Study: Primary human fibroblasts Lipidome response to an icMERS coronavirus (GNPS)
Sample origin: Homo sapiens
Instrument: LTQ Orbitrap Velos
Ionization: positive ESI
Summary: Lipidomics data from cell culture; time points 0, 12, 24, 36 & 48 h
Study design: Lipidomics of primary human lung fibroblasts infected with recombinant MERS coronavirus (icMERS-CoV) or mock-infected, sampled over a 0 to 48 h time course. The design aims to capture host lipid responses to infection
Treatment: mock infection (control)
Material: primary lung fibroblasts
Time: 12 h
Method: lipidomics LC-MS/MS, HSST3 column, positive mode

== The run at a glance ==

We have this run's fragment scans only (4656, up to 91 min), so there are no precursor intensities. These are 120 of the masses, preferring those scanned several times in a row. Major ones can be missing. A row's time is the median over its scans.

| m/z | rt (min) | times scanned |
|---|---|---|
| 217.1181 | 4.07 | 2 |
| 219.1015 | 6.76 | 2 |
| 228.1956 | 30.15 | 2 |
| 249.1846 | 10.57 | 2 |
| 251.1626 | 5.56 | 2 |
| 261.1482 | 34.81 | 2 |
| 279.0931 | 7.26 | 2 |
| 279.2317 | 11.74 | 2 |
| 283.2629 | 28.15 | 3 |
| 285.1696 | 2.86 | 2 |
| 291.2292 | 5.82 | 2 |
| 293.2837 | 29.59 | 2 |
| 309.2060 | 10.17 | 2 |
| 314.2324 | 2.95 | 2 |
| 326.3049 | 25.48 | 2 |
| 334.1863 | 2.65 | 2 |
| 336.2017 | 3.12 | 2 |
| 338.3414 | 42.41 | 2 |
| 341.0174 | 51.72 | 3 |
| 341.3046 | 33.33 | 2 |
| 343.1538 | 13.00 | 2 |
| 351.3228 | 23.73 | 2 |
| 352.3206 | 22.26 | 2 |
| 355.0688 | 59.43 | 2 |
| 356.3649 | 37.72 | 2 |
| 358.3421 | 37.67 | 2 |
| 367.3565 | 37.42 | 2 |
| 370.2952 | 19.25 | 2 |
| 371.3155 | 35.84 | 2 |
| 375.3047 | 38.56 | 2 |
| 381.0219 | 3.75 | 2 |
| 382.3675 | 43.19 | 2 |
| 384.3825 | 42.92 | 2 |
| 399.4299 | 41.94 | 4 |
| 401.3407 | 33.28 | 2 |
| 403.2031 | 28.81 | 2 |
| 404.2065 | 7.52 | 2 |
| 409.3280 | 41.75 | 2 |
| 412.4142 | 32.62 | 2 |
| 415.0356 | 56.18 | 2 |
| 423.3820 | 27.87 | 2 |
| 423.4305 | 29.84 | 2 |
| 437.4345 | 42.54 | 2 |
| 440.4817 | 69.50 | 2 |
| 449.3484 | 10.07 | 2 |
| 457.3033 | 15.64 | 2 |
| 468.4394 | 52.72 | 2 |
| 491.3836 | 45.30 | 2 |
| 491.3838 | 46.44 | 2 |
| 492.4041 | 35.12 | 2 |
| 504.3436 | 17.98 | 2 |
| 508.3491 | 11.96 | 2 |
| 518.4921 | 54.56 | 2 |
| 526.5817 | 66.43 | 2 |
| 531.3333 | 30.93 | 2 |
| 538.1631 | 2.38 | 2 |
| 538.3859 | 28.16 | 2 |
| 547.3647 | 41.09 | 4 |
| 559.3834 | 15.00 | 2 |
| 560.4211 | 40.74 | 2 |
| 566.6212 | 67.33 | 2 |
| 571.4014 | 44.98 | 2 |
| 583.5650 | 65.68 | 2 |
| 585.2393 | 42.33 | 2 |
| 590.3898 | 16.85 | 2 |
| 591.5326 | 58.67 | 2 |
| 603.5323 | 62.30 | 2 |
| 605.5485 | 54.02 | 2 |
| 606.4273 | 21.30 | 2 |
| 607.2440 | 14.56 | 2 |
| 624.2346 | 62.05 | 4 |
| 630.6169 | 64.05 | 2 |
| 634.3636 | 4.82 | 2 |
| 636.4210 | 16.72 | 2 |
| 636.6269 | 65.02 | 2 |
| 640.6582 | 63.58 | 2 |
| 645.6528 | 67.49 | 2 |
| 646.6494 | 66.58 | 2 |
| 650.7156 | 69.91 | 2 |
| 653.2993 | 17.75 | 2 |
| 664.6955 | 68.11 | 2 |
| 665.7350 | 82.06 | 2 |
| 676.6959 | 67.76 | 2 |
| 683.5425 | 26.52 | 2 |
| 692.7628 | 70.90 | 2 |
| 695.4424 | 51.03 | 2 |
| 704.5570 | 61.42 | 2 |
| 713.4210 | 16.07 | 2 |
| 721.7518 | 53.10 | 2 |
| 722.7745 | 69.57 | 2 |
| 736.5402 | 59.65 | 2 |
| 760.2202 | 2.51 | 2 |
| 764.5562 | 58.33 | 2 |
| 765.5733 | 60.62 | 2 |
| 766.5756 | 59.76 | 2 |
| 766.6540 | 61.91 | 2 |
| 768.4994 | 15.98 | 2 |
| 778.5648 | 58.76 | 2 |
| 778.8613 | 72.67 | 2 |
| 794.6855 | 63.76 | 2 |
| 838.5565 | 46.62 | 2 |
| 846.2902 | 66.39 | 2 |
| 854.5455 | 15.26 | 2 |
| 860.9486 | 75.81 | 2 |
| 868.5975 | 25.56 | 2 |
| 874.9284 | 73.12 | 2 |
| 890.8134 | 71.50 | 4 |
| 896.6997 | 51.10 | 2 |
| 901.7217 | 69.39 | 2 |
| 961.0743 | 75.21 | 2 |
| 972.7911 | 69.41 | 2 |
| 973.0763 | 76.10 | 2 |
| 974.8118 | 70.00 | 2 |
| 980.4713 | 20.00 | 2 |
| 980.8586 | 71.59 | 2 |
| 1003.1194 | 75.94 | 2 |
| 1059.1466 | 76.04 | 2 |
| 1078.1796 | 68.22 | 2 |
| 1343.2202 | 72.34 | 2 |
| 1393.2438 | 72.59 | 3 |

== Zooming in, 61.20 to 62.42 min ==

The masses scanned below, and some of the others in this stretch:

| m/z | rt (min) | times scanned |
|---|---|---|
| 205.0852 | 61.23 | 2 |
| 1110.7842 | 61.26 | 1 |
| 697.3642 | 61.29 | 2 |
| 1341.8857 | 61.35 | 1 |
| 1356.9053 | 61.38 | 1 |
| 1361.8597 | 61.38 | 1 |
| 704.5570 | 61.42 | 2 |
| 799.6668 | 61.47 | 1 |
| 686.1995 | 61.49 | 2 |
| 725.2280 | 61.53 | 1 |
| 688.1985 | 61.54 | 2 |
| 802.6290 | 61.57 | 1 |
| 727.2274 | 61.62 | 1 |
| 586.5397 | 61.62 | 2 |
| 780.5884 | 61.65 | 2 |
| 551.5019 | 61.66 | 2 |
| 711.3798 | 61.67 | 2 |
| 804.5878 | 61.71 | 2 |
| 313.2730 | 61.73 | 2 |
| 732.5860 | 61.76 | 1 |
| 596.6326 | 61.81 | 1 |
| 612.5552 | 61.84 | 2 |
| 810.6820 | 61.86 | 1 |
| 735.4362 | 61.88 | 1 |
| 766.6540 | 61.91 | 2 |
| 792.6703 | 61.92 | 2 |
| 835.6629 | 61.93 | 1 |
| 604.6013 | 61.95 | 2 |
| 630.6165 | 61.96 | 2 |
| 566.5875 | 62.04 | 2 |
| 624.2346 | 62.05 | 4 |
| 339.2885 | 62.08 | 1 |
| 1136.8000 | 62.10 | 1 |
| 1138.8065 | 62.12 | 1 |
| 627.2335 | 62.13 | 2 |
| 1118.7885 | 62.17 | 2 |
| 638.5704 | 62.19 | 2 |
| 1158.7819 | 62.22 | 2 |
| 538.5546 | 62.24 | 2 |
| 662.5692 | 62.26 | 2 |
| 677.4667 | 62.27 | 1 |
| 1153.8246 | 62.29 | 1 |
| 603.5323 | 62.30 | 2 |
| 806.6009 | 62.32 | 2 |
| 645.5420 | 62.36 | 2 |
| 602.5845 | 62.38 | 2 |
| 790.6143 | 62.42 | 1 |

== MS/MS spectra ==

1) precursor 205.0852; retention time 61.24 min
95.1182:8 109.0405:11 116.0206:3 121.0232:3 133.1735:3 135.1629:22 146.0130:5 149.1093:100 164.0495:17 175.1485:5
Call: Composition C12H13O3+; not identified further. A better scan would help confirm this. Much of the strong signal is not assigned to this ion.

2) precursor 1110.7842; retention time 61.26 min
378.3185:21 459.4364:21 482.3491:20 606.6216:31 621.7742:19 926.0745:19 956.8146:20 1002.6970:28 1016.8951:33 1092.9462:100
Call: Tentative composition C58H112NO18+.

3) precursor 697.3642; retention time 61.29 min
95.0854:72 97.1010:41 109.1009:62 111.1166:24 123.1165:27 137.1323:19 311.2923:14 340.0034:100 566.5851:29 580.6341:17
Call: Fragments with one fitting formula: 137.1323 C10H17+, 123.1165 C9H15+, 111.1166 C8H15+, 109.1009 C8H13+, 97.1010 C7H13+, 95.0854 C7H11+.

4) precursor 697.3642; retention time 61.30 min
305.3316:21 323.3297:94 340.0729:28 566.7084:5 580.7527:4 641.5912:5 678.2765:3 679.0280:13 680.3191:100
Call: Formula candidates: C32H57O16+ 0.14.

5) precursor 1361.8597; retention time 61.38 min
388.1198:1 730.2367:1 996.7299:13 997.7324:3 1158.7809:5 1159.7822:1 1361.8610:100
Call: Ion C68H126N2NaO23+, likely [M+Na]+ of C68H126N2O23; structure open. Estimated probability 0.85.
Ranked candidates for C68H126N2O23 [M+Na]+:
  Gb4Cer d18:1/24:0, CCCCCCCCCCCCCC=CC(O)C(COC1OC(CO)C(OC2OC(CO)C(OC3OC(CO)C(O)C(OC4OC(CO)C(O)C(O)C4NC(C)=O)C3O)C(O)C2O)C(O)C1O)NC(=O)CCCCCCCCCCCCCCCCCCCCCCC (0.12)
  other (0.88)
Assigned peaks:
  1361.8610 C68H126N2NaO23+ precursor
  1158.7809 C60H113NNaO18+

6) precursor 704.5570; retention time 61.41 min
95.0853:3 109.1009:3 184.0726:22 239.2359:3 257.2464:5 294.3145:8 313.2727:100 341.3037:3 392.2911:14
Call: [M+H]+ of PE O-34:1, C39H78NO7P. Estimated probability 0.99.
Assigned peaks:
  392.2911 C20H43NO4P+
  313.2727 C19H37O3+
  294.3145 C20H40N+
  257.2464 C16H33O2+
  184.0726 C5H15NO4P+

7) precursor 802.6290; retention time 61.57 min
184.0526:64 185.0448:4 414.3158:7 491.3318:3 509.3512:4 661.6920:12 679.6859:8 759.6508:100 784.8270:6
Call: Tentative composition C45H89NO8P+. A better scan would help confirm this.

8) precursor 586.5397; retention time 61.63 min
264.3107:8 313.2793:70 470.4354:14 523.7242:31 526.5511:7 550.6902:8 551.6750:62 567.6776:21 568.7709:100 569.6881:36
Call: Tentative composition C35H72NO5+.

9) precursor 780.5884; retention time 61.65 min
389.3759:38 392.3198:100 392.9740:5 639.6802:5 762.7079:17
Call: Tentative composition C45H83NO7P+. Estimated probability 0.71.
Assigned peaks:
  389.3759 C27H49O+

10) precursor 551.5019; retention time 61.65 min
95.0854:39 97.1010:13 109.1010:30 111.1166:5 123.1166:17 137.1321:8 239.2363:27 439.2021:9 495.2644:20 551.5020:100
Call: Composition C35H67O4+; not identified further. Estimated probability 1.00. Class: Glycerolipids.
Assigned peaks:
  551.5020 C35H67O4+ precursor
  239.2363 C16H31O+
  137.1321 C10H17+
  123.1166 C9H15+
  111.1166 C8H15+
  109.1010 C8H13+
  97.1010 C7H13+
  95.0854 C7H11+

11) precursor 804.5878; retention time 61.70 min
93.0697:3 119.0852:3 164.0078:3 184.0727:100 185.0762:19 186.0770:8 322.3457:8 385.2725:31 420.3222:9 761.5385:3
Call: Composition C47H83NO7P+; not identified further. Estimated probability 0.98. Class: Glycerophospholipids.
Assigned peaks:
  322.3457 C22H44N+
  184.0727 C5H15NO4P+

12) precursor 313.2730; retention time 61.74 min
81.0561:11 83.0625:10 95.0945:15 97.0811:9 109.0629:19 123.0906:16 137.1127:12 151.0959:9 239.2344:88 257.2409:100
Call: Composition C19H37O3+; not identified further.

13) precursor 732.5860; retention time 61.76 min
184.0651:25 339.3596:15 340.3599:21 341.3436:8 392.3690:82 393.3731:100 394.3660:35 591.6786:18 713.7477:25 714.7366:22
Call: Composition C41H83NO7P+; not identified further. Estimated probability 0.94. Class: Glycerophospholipids. A better scan would help confirm this.
Assigned peaks:
  394.3660 C25H48NO2+
  393.3731 C26H49O2+
  339.3596 C23H47O+

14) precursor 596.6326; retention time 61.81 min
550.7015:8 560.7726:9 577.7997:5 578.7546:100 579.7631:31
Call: Tentative composition C39H82NO2+.

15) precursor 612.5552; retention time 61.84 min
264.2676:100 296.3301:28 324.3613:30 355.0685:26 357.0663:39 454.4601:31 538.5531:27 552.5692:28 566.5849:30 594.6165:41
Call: Composition C37H74NO5+; not identified further. Estimated probability 0.93.
Assigned peaks:
  538.5531 C35H72NO2+ (loss of C2H2O3)
  454.4601 C29H60NO2+ (loss of C8H14O3)
  324.3613 C22H46N+
  296.3301 C20H42N+
  264.2676 C18H34N+

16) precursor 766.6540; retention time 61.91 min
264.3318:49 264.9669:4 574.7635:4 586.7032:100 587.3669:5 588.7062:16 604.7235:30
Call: Composition C46H88NO7+; not identified further. A better scan would help confirm this. Much of the strong signal is not assigned to this ion.

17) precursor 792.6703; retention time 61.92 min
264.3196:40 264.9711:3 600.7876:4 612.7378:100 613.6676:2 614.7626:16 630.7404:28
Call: Composition C48H90NO7+; not identified further. A better scan would help confirm this. Much of the strong signal is not assigned to this ion.

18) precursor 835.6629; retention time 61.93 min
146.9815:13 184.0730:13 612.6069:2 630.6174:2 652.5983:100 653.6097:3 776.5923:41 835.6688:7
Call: Ion C47H93N2NaO6P+, likely [M+Na]+ of C47H93N2O6P; structure open. Estimated probability 0.96. Class: Sphingolipids.
Assigned peaks:
  835.6688 C47H93N2NaO6P+ precursor
  776.5923 C44H84NNaO6P+ (loss of C3H9N)
  146.9815 C2H5NaO4P+

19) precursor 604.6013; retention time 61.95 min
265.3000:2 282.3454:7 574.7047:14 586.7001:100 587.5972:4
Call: Composition C40H78NO2+; not identified further. A better scan would help confirm this. Much of the strong signal is not assigned to this ion.

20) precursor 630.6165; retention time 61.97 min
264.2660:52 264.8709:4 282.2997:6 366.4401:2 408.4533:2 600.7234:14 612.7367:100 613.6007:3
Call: Level 3: Cer 18:1;O2/24:1 | C42H81NO3 | [M+H-H2O]+. Double-bond positions are not determined.
Assigned peaks:
  264.2660 C18H34N+

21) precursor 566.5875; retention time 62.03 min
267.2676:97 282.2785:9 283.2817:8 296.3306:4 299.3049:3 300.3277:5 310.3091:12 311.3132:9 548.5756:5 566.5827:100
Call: Formula candidates: C37H76NO2+ 0.86. Top candidate: [M+H]+ of C37H75NO2. Assuming C37H76NO2+: assigned ions: 548.5756 C37H74NO+, 310.3091 C20H40NO+, 300.3277 C19H42NO+, 296.3306 C20H42N+, 282.2785 C18H36NO+, 267.2676 C18H35O+.

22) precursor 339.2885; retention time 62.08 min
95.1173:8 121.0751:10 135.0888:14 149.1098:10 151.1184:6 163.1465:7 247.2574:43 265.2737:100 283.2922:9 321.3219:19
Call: Composition C21H39O3+; not identified further. A better scan would help confirm this.

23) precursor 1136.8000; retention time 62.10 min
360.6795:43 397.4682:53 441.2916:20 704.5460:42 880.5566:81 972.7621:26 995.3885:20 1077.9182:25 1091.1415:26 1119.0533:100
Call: Tentative composition C60H114NO18+. This ion alone may not settle the call.

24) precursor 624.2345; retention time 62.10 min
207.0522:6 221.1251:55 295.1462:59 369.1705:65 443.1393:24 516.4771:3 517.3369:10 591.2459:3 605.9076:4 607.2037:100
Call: Likely siloxane background ion. A better scan would help confirm this. Estimated probability 0.93.

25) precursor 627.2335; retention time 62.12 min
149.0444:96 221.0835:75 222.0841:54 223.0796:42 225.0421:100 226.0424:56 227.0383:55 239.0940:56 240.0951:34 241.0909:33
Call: No confident match or formula.

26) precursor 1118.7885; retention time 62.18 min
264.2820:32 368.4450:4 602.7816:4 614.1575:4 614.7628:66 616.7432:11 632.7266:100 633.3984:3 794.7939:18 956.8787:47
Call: Composition C60H112NO17+; not identified further. A better scan would help confirm this.

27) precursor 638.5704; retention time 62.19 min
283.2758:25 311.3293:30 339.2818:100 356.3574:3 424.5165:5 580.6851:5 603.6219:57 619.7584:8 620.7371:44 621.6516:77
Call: Tentative composition C39H76NO5+. Much of the strong signal is not assigned to this ion.

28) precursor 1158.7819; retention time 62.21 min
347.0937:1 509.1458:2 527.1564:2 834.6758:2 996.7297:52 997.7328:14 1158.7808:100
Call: [M+Na]+ of C60H113NO18; a weak lead is CCCCCCCCCCCCCC=CC(O)C(COC1OC(CO)C(O)C(OC2OC(CO)C(O)C(O)C2O)C1OC1OC(CO)C(O)C(O)C1O)NC(=O)CCCCCCCCCCCCCCCCCCCCCCC or something close to it. Estimated probability 0.52. Class: Sphingolipids.
Ranked candidates for C60H113NO18 [M+Na]+:
  CCCCCCCCCCCCCC=CC(O)C(COC1OC(CO)C(O)C(OC2OC(CO)C(O)C(O)C2O)C1OC1OC(CO)C(O)C(O)C1O)NC(=O)CCCCCCCCCCCCCCCCCCCCCCC (0.17)
  CCCCCCCCCCCCCC=CC(O)C(COC1OC(COC2OC(CO)C(OC3OC(CO)C(O)C(O)C3O)C(O)C2O)C(O)C(O)C1O)NC(=O)CCCCCCCCCCCCCCCCCCCCCCC (0.09)
  CCCCCCCCCCCCCC=CC(O)C(COC1OC(CO)C(OC2OC(CO)C(OC3OC(CO)C(O)C(O)C3O)C(O)C2O)C(O)C1O)NC(=O)CCCCCCCCCCCCCCCCCCCCCCC (0.07)
  iGb3Cer d18:1/24:0, CCCCCCCCCCCCCC=CC(O)C(COC1OC(CO)C(OC2OC(CO)C(O)C(OC3OC(CO)C(O)C(O)C3O)C2O)C(O)C1O)NC(=O)CCCCCCCCCCCCCCCCCCCCCCC (0.05)
  other (0.62)
Assigned peaks:
  1158.7808 C60H113NNaO18+ precursor
  996.7297 C54H103NNaO13+ (loss of C6H10O5)
  834.6758 C48H93NNaO8+

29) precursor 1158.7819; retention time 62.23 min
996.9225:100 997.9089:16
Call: Tentative composition C60H113NNaO18+. A better scan would help confirm this.

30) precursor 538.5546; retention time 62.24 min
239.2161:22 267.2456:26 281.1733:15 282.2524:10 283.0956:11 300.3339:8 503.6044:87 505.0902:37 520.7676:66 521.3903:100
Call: Tentative composition C35H72NO2+. A better scan would help confirm this. Much of the strong signal is not assigned to this ion.

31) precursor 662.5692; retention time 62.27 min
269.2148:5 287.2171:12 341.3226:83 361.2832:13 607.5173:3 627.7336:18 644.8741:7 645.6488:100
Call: Composition C41H76NO5+; not identified further. A better scan would help confirm this. Much of the strong signal is not assigned to this ion.

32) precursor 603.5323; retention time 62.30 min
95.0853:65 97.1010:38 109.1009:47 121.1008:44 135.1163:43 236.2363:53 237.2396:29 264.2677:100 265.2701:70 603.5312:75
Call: Composition C39H71O4+; not identified further. Estimated probability 0.97. Class: Glycerolipids. A better scan would help confirm this.
Assigned peaks:
  603.5312 C39H71O4+ precursor
  135.1163 C10H15+
  121.1008 C9H13+
  109.1009 C8H13+
  97.1010 C7H13+
  95.0853 C7H11+

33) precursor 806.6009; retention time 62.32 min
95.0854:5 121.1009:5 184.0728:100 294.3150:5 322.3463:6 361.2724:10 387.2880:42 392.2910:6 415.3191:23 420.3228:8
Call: Tentative composition C47H85NO7P+. Estimated probability 0.69.
Assigned peaks:
  415.3191 C27H43O3+
  387.2880 C25H39O3+
  361.2724 C23H37O3+
  322.3463 C22H44N+
  294.3150 C20H40N+
  184.0728 C5H15NO4P+
  121.1009 C9H13+
  95.0854 C7H11+

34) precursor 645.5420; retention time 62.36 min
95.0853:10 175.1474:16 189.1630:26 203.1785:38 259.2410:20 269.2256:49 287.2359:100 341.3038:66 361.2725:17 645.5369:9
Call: Ion C41H73O5+, likely [M+H]+ of C41H72O5; structure open. Estimated probability 1.00. Class: Glycerolipids.
Assigned peaks:
  645.5369 C41H73O5+ precursor
  361.2725 C23H37O3+
  341.3038 C21H41O3+
  287.2359 C20H31O+
  269.2256 C20H29+
  259.2410 C19H31+
  203.1785 C15H23+
  189.1630 C14H21+
  175.1474 C13H19+
  95.0853 C7H11+

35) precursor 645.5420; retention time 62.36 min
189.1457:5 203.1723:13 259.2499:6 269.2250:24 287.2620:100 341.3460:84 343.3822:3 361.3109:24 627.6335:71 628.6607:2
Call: Composition C41H73O5+; not identified further. A better scan would help confirm this. Much of the strong signal is not assigned to this ion.

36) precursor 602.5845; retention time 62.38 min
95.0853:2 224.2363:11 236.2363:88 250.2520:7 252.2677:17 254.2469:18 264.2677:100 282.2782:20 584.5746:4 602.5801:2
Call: [M+H-H2O]+ of Cer 40:2;O2, C40H77NO3 (rule-based lipid annotation).
Assigned peaks:
  602.5801 C40H76NO2+ precursor
  282.2782 C18H36NO+
  264.2677 C18H34N+
  254.2469 C16H32NO+
  252.2677 C17H34N+
  250.2520 C17H32N+
  236.2363 C16H30N+
  224.2363 C15H30N+

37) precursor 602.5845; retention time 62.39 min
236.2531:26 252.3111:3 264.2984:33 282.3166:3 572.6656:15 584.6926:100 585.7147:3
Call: Composition C40H76NO2+; not identified further. A better scan would help confirm this. Much of the strong signal is not assigned to this ion.

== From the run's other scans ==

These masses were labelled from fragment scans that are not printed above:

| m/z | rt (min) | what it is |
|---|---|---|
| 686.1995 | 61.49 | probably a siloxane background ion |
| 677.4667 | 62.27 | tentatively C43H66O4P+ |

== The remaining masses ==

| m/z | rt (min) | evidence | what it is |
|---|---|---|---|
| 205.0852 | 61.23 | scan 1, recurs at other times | probably C12H13O3+ (the spectrum may be mixed) (perhaps background, or a peak's tail) |
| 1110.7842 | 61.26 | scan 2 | tentatively C58H112NO18+ |
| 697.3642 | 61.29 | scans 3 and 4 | unknown |
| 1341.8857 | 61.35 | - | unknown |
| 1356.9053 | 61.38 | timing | probably [M+NH4]+ of the molecule that gives 1361.8597 (C68H126N2O23) |
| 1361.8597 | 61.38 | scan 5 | probably C68H126N2O23 [M+Na]+ |
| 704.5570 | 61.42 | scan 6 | PE O-34:1, C39H78NO7P [M+H]+ |
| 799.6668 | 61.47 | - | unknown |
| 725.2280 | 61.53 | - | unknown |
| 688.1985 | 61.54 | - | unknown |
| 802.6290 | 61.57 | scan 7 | tentatively C45H89NO8P+ |
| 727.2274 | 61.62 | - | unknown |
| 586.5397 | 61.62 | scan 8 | tentatively C35H72NO5+ |
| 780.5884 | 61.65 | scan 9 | tentatively C45H83NO7P+ |
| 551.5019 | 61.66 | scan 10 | C35H67O4+ |
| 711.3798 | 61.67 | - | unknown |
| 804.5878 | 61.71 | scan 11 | C47H83NO7P+ |
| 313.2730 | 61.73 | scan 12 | probably C19H37O3+ |
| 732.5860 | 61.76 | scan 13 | probably C41H83NO7P+ |
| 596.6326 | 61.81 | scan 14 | tentatively C39H82NO2+ |
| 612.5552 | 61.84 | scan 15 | C37H74NO5+ |
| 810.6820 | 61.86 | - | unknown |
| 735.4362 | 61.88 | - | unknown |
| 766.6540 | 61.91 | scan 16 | probably C46H88NO7+ (the spectrum may be mixed) |
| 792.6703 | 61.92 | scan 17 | probably C48H90NO7+ (the spectrum may be mixed) |
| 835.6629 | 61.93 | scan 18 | probably C47H93N2O6P [M+Na]+ |
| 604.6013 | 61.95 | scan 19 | probably C40H78NO2+ (the spectrum may be mixed) |
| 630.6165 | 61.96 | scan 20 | Cer 18:1;O2/24:1, C42H81NO3 [M+H-H2O]+ |
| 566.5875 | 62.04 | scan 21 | unknown |
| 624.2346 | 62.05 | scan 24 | probably a siloxane background ion |
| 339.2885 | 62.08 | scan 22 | probably C21H39O3+ |
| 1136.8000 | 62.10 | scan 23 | tentatively C60H114NO18+ |
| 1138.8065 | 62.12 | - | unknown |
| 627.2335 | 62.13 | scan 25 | unknown |
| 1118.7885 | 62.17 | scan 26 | probably C60H112NO17+ |
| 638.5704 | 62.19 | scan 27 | tentatively C39H76NO5+ (the spectrum may be mixed) |
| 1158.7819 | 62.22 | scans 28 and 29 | tentatively CCCCCCCCCCCCCC=CC(O)C(COC1OC(CO)C(O)C(OC2OC(CO)C(O)C(O)C2O)C1OC1OC(CO)C(O)C(O)C1O)NC(=O)CCCCCCCCCCCCCCCCCCCCCCC or an isomer, C60H113NO18 [M+Na]+ |
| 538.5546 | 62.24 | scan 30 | tentatively C35H72NO2+ (the spectrum may be mixed) |
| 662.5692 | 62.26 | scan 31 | probably C41H76NO5+ (the spectrum may be mixed) |
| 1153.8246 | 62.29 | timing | probably [M+NH4]+ of the molecule that gives 1158.7819 (C60H113NO18) |
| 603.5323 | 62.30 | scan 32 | probably C39H71O4+ |
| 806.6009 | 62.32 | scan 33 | tentatively C47H85NO7P+ |
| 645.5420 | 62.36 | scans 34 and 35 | probably C41H72O5 [M+H]+ |
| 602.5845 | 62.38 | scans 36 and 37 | Cer 40:2;O2, C40H77NO3 [M+H-H2O]+ |
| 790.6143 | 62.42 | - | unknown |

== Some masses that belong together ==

- At 61.38 min, 2 masses probably come from one molecule, C68H126N2O23: 1361.8597 [M+Na]+ and 1356.9053 [M+NH4]+.
- At 62.22 min, 2 masses probably come from one molecule, tentatively CCCCCCCCCCCCCC=CC(O)C(COC1OC(CO)C(O)C(OC2OC(CO)C(O)C(O)C2O)C1OC1OC(CO)C(O)C(O)C1O)NC(=O)CCCCCCCCCCCCCCCCCCCCCCC or an isomer (C60H113NO18): 1158.7819 [M+Na]+ and 1153.8246 [M+NH4]+.